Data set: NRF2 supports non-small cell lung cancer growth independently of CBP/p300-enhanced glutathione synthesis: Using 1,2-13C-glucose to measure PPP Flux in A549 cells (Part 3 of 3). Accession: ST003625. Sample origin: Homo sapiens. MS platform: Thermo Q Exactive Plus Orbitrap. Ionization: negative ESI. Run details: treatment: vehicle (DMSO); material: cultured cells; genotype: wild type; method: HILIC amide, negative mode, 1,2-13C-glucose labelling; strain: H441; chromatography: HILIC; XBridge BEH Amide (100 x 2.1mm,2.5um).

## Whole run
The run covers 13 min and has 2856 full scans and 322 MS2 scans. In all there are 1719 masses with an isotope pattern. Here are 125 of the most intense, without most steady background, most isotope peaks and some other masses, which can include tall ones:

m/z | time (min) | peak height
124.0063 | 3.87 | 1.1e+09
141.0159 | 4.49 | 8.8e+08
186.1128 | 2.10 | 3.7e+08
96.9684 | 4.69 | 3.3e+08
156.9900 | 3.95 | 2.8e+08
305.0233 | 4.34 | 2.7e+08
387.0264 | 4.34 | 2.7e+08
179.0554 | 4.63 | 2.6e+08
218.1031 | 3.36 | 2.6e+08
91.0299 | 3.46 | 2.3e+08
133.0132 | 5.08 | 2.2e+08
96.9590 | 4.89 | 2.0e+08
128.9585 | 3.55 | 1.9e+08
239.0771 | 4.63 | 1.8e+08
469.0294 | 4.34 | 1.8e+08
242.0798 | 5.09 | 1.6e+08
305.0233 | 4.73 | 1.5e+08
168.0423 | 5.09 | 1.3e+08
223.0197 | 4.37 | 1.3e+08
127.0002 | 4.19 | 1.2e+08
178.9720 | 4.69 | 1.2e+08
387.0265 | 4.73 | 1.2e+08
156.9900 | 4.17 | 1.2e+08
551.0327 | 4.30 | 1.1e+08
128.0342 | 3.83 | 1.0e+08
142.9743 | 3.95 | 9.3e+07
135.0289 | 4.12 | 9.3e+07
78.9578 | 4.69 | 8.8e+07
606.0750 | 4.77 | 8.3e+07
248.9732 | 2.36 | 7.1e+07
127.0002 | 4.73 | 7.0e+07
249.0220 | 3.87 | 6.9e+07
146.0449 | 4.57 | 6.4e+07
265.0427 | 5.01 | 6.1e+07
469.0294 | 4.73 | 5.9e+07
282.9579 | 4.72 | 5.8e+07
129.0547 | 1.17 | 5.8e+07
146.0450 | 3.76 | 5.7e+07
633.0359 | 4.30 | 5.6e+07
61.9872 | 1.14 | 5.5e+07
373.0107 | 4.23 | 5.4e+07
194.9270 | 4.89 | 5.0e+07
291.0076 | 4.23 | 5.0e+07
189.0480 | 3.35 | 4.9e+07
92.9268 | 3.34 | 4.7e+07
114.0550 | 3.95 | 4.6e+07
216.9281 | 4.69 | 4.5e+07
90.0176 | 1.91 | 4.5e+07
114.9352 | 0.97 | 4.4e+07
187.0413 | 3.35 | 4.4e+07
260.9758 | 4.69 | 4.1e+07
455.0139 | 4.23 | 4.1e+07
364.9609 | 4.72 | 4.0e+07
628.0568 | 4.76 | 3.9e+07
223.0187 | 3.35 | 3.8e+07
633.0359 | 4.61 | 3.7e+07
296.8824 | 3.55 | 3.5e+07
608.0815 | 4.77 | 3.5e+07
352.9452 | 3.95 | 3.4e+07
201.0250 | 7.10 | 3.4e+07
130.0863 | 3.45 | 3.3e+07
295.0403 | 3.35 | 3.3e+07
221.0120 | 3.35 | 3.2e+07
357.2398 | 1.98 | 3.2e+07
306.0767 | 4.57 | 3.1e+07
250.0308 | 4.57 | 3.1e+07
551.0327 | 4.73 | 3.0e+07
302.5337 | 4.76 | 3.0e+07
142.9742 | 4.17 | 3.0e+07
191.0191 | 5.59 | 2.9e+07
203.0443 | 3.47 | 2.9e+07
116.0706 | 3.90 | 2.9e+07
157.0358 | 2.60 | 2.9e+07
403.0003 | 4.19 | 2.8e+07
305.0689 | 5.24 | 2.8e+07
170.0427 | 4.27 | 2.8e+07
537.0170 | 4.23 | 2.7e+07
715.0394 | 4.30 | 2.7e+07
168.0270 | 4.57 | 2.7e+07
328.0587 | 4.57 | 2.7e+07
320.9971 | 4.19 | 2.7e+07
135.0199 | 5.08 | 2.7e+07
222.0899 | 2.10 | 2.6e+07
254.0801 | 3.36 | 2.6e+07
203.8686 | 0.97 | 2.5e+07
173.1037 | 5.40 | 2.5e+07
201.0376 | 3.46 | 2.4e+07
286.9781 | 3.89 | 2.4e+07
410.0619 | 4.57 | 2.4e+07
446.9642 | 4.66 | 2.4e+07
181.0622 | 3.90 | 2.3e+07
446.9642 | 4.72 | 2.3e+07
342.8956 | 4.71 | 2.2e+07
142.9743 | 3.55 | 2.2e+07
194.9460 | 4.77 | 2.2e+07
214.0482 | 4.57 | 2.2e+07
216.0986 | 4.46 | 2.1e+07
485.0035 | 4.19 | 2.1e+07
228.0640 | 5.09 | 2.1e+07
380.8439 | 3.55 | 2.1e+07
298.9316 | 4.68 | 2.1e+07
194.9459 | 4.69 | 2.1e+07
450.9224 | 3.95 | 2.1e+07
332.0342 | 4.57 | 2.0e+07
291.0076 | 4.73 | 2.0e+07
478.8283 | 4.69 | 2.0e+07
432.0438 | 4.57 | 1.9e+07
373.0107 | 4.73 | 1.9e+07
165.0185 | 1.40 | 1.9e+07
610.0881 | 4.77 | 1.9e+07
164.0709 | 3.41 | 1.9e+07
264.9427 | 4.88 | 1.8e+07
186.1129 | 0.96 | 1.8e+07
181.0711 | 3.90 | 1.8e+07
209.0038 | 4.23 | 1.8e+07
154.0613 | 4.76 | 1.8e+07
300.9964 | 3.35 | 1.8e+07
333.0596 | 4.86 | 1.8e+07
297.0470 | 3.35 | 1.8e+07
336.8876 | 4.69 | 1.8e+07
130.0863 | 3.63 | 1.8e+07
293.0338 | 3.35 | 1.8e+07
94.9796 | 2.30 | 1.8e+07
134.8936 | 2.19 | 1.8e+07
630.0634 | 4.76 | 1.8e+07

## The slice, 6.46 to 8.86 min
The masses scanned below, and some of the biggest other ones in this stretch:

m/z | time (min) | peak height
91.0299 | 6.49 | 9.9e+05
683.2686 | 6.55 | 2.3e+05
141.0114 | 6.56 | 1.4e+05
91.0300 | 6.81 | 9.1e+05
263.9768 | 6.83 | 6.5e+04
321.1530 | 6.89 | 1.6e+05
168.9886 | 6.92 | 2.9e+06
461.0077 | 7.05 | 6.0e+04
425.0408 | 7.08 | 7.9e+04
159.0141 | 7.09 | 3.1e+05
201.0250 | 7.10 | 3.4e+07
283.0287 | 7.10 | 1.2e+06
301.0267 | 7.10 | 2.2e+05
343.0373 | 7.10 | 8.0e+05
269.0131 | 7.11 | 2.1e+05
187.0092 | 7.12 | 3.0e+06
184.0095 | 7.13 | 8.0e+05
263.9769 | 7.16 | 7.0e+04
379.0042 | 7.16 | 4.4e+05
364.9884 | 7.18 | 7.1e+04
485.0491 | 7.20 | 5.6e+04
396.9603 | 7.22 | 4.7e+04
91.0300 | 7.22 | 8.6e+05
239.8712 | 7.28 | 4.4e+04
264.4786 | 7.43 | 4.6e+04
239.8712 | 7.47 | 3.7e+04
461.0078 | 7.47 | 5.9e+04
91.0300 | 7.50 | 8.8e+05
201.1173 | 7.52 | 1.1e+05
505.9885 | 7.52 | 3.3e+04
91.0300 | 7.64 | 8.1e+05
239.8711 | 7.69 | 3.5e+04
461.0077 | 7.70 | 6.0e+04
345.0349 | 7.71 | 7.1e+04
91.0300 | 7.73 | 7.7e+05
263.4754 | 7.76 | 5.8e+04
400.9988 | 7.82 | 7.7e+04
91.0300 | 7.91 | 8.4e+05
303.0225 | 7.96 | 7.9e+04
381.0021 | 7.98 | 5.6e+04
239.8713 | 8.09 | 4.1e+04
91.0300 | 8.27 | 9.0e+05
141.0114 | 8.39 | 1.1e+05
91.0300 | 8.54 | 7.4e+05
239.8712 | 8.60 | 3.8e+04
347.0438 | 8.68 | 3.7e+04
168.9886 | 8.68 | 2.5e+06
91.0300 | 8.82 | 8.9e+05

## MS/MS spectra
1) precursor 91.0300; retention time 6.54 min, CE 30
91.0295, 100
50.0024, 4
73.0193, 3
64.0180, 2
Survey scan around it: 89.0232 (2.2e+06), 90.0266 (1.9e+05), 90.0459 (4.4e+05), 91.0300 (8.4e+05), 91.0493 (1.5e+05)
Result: Ion C5H3N2-, likely [M-H]- of C5H4N2; structure open. This scan alone may not settle the call. Estimated probability 0.91.
Ranked candidates for C5H4N2 [M-H]-:
  Pyrrole-2-carbonitrile, N#Cc1ccc[nH]1, p=0.31
  1H-pyrrole-3-carbonitrile, N#Cc1cc[nH]c1, p=0.05
  pent-2-enedinitrile, N#CC=CCC#N, p=0.03
  something else, p=0.61
Assigned peaks:
  91.0295 C5H3N2- (precursor)
  64.0180 C4H2N- (loss of HCN)
  50.0024 C3N- (loss of C2H3N)

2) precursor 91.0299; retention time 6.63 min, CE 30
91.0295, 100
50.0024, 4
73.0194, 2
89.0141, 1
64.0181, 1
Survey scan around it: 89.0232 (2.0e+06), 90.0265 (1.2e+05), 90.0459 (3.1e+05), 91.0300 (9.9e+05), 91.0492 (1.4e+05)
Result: Best ion formula, uncertain: C5H3N2-. Estimated probability 0.61.
Ranked candidates for C5H4N2 [M-H]-:
  Pyrrole-2-carbonitrile, N#Cc1ccc[nH]1, p=0.19
  1H-pyrrole-3-carbonitrile, N#Cc1cc[nH]c1, p=0.07
  pent-2-enedinitrile, N#CC=CCC#N, p=0.04
  something else, p=0.70
Assigned peaks:
  91.0295 C5H3N2- (precursor)
  64.0181 C4H2N- (loss of HCN)
  50.0024 C3N- (loss of C2H3N)

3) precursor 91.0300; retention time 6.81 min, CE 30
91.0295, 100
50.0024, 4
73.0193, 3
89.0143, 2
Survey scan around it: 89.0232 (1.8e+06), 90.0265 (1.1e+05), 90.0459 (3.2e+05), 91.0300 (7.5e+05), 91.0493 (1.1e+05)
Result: Ion formula C5H3N2-; adduct and structure open. This scan alone may not settle the call.

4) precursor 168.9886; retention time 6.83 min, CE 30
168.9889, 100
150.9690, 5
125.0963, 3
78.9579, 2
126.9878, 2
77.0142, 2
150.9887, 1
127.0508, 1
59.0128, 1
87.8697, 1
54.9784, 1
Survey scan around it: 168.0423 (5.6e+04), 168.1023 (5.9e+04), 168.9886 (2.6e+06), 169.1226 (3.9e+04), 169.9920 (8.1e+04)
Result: Reads as inorganic or metal-containing ion. This scan alone may not settle the call. Estimated probability 0.78.

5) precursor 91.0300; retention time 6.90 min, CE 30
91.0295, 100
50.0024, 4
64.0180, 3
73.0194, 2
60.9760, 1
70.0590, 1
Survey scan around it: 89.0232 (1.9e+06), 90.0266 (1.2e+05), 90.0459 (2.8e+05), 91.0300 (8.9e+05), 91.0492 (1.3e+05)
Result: Ion C5H3N2-, likely [M-H]- of C5H4N2; structure open. This scan alone may not settle the call. Estimated probability 0.88.
Ranked candidates for C5H4N2 [M-H]-:
  Pyrrole-2-carbonitrile, N#Cc1ccc[nH]1, p=0.21
  1H-pyrrole-3-carbonitrile, N#Cc1cc[nH]c1, p=0.09
  something else, p=0.70
Assigned peaks:
  91.0295 C5H3N2- (precursor)
  64.0180 C4H2N- (loss of HCN)
  50.0024 C3N- (loss of C2H3N)

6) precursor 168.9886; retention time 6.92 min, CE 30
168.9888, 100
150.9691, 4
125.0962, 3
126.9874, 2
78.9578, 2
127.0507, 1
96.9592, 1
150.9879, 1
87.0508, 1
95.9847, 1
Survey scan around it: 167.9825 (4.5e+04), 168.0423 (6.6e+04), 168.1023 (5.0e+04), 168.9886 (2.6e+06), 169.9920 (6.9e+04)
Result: Reads as inorganic or metal-containing ion. This scan alone may not settle the call. Estimated probability 0.78.

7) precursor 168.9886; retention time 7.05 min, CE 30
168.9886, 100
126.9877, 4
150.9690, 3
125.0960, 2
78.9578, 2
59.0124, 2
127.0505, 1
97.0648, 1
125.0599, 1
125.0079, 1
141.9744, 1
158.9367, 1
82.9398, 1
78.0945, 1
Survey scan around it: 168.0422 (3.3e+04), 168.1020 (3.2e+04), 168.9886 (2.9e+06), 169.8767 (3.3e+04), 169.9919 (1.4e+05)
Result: Reads as inorganic or metal-containing ion. This scan alone may not settle the call. Estimated probability 0.78.

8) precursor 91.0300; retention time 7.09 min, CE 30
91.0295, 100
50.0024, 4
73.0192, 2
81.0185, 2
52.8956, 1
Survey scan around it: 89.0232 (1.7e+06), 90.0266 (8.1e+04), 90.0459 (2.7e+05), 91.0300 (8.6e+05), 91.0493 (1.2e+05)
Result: Ion formula C5H3N2-; adduct and structure open. This scan alone may not settle the call.

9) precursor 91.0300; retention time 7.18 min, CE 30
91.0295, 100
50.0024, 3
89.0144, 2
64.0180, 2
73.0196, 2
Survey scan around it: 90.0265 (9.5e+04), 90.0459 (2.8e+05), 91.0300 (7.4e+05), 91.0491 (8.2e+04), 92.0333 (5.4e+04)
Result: Best ion formula, uncertain: C5H3N2-. Estimated probability 0.68.
Ranked candidates for C5H4N2 [M-H]-:
  Pyrrole-2-carbonitrile, N#Cc1ccc[nH]1, p=0.26
  pent-2-enedinitrile, N#CC=CCC#N, p=0.06
  1H-pyrrole-3-carbonitrile, N#Cc1cc[nH]c1, p=0.05
  something else, p=0.63
Assigned peaks:
  91.0295 C5H3N2- (precursor)
  64.0180 C4H2N- (loss of HCN)
  50.0024 C3N- (loss of C2H3N)

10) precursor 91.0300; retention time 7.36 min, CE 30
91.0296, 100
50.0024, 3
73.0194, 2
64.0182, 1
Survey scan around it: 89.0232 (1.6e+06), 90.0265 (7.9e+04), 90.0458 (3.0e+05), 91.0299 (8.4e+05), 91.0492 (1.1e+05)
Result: Ion C5H3N2-, likely [M-H]- of C5H4N2; structure open. This scan alone may not settle the call. Estimated probability 0.92.
Ranked candidates for C5H4N2 [M-H]-:
  Pyrrole-2-carbonitrile, N#Cc1ccc[nH]1, p=0.31
  1H-pyrrole-3-carbonitrile, N#Cc1cc[nH]c1, p=0.05
  pent-2-enedinitrile, N#CC=CCC#N, p=0.03
  something else, p=0.61
Assigned peaks:
  91.0296 C5H3N2- (precursor)
  64.0182 C4H2N- (loss of HCN)
  50.0024 C3N- (loss of C2H3N)

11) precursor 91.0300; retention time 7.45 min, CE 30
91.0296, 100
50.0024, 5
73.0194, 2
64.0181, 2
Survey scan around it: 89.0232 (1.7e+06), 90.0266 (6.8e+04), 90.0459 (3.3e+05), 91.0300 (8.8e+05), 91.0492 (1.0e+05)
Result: Ion C5H3N2-, likely [M-H]- of C5H4N2; structure open. This scan alone may not settle the call. Estimated probability 0.92.
Ranked candidates for C5H4N2 [M-H]-:
  Pyrrole-2-carbonitrile, N#Cc1ccc[nH]1, p=0.31
  1H-pyrrole-3-carbonitrile, N#Cc1cc[nH]c1, p=0.05
  pent-2-enedinitrile, N#CC=CCC#N, p=0.03
  something else, p=0.61
Assigned peaks:
  91.0296 C5H3N2- (precursor)
  64.0181 C4H2N- (loss of HCN)
  50.0024 C3N- (loss of C2H3N)

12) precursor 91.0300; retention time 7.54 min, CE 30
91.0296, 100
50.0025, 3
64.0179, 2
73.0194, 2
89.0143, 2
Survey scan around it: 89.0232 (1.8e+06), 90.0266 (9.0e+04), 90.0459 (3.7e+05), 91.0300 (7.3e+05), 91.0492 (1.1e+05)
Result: Best ion formula, uncertain: C5H3N2-. Estimated probability 0.68.
Ranked candidates for C5H4N2 [M-H]-:
  Pyrrole-2-carbonitrile, N#Cc1ccc[nH]1, p=0.26
  pent-2-enedinitrile, N#CC=CCC#N, p=0.06
  1H-pyrrole-3-carbonitrile, N#Cc1cc[nH]c1, p=0.05
  something else, p=0.63
Assigned peaks:
  91.0296 C5H3N2- (precursor)
  64.0179 C4H2N- (loss of HCN)
  50.0025 C3N- (loss of C2H3N)

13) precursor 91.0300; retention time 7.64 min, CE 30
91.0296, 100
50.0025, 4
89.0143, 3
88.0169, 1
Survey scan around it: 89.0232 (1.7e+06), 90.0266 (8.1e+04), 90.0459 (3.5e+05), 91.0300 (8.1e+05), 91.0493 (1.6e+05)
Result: Best ion formula, uncertain: C5H3N2-.

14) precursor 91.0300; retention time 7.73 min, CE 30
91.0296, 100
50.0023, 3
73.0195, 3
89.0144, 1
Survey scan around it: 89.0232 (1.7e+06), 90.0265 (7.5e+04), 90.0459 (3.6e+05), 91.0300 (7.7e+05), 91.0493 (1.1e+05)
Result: Ion formula C5H3N2-; adduct and structure open. This scan alone may not settle the call.

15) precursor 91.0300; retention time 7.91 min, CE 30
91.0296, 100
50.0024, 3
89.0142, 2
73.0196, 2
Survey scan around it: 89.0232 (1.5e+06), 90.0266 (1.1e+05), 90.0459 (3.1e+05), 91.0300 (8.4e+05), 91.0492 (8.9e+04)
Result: Best ion formula, uncertain: C5H3N2-. This scan alone may not settle the call.

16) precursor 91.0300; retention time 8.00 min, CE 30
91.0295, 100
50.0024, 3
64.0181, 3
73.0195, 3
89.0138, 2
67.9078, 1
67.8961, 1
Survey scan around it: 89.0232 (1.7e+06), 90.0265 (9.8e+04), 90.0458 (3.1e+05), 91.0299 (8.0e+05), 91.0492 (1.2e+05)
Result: Best ion formula, uncertain: C5H3N2-.

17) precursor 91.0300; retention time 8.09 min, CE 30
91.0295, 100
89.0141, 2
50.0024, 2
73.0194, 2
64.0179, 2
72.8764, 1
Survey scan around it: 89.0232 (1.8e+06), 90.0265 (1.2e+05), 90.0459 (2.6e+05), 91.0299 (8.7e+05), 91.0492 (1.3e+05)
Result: Best ion formula, uncertain: C5H3N2-. This scan alone may not settle the call.

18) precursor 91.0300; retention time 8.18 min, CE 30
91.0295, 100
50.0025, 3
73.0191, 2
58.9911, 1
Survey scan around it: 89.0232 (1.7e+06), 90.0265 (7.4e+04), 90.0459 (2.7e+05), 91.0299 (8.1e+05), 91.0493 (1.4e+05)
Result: Ion formula C5H3N2-; adduct and structure open. This scan alone may not settle the call.

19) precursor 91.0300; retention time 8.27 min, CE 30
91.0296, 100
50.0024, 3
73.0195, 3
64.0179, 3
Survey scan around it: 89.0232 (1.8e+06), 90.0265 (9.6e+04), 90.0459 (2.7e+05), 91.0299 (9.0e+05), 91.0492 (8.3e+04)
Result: Ion C5H3N2-, likely [M-H]- of C5H4N2; structure open. This scan alone may not settle the call. Estimated probability 0.83.
Assigned peaks:
  91.0296 C5H3N2- (precursor)
  64.0179 C4H2N- (loss of HCN)
  50.0024 C3N- (loss of C2H3N)

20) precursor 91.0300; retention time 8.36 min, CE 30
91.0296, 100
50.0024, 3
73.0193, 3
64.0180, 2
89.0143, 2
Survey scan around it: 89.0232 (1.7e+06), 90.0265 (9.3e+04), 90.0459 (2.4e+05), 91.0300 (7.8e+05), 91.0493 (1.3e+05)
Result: Best ion formula, uncertain: C5H3N2-. Estimated probability 0.68.
Ranked candidates for C5H4N2 [M-H]-:
  Pyrrole-2-carbonitrile, N#Cc1ccc[nH]1, p=0.26
  pent-2-enedinitrile, N#CC=CCC#N, p=0.06
  1H-pyrrole-3-carbonitrile, N#Cc1cc[nH]c1, p=0.05
  something else, p=0.63
Assigned peaks:
  91.0296 C5H3N2- (precursor)
  64.0180 C4H2N- (loss of HCN)
  50.0024 C3N- (loss of C2H3N)

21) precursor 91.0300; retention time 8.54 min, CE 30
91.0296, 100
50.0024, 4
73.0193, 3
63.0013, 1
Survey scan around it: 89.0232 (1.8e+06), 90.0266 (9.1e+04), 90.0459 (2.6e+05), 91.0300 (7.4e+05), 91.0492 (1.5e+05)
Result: Ion formula C5H3N2-; adduct and structure open. This scan alone may not settle the call.

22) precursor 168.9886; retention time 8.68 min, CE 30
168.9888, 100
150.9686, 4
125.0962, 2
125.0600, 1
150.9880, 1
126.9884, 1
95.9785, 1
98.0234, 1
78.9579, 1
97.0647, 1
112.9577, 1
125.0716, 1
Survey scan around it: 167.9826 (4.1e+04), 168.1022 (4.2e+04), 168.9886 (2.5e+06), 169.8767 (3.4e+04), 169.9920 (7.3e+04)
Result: Reads as inorganic or metal-containing ion. This scan alone may not settle the call. Estimated probability 0.78.

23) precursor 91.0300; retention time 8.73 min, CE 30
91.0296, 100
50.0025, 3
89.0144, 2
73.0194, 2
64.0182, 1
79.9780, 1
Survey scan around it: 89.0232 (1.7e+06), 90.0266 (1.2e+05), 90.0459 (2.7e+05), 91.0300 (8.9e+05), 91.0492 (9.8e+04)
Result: Ion formula C5H3N2-; adduct and structure open. This scan alone may not settle the call.

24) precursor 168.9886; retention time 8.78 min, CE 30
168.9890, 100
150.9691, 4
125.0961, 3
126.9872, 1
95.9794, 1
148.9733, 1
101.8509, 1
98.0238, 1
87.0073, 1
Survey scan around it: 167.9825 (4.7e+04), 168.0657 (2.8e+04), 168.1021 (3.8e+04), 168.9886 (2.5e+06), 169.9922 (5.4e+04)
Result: Reads as inorganic or metal-containing ion. This scan alone may not settle the call. Estimated probability 0.78.

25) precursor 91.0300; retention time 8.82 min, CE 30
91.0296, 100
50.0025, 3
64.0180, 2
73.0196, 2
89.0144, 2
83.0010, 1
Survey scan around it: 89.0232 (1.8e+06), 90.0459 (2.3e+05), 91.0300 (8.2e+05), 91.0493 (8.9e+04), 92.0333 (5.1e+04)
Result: Ion C5H3N2-, likely [M-H]- of C5H4N2; structure open. This scan alone may not settle the call. Estimated probability 0.92.
Ranked candidates for C5H4N2 [M-H]-:
  Pyrrole-2-carbonitrile, N#Cc1ccc[nH]1, p=0.31
  1H-pyrrole-3-carbonitrile, N#Cc1cc[nH]c1, p=0.05
  pent-2-enedinitrile, N#CC=CCC#N, p=0.03
  something else, p=0.61
Assigned peaks:
  91.0296 C5H3N2- (precursor)
  64.0180 C4H2N- (loss of HCN)
  50.0025 C3N- (loss of C2H3N)

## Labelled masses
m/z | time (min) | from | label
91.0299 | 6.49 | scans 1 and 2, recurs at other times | probably C5H4N2 [M-H]- (perhaps background, or a peak's tail)
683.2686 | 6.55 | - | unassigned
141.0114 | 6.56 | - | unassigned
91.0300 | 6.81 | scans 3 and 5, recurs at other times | probably C5H4N2 [M-H]- (perhaps background, or a peak's tail)
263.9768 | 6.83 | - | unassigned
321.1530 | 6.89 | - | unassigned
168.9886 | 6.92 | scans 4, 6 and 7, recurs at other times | probably an inorganic or metal-containing ion (perhaps background, or a peak's tail)
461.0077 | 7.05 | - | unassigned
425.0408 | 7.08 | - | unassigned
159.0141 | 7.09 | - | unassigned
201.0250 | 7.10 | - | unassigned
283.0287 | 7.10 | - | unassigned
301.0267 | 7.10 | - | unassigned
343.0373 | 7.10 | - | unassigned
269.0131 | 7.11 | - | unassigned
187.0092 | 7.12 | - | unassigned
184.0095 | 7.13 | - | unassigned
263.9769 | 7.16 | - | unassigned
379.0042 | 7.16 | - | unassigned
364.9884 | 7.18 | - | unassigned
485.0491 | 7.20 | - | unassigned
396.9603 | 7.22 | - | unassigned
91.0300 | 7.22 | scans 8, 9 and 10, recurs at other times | probably C5H4N2 [M-H]- (perhaps background, or a peak's tail)
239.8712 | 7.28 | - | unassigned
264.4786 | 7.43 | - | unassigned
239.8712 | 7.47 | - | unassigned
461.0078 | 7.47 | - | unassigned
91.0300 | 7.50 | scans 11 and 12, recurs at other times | probably C5H4N2 [M-H]- (perhaps background, or a peak's tail)
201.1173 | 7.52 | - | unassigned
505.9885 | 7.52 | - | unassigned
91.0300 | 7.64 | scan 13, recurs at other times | tentatively C5H3N2- (perhaps background, or a peak's tail)
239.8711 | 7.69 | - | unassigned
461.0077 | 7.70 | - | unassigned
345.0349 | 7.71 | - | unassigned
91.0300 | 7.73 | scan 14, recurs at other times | probably C5H3N2- (perhaps background, or a peak's tail)
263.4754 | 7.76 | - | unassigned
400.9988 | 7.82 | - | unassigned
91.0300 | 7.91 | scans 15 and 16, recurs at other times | tentatively C5H3N2- (perhaps background, or a peak's tail)
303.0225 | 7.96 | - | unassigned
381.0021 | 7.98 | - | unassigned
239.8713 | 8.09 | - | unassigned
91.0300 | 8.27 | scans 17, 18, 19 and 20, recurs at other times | probably C5H4N2 [M-H]- (perhaps background, or a peak's tail)
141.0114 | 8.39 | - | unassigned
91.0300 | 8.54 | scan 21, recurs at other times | probably C5H3N2- (perhaps background, or a peak's tail)
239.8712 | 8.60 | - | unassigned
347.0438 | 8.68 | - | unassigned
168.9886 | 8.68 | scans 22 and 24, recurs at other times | probably an inorganic or metal-containing ion (perhaps background, or a peak's tail)
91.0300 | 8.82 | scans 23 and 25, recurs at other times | probably C5H4N2 [M-H]- (perhaps background, or a peak's tail)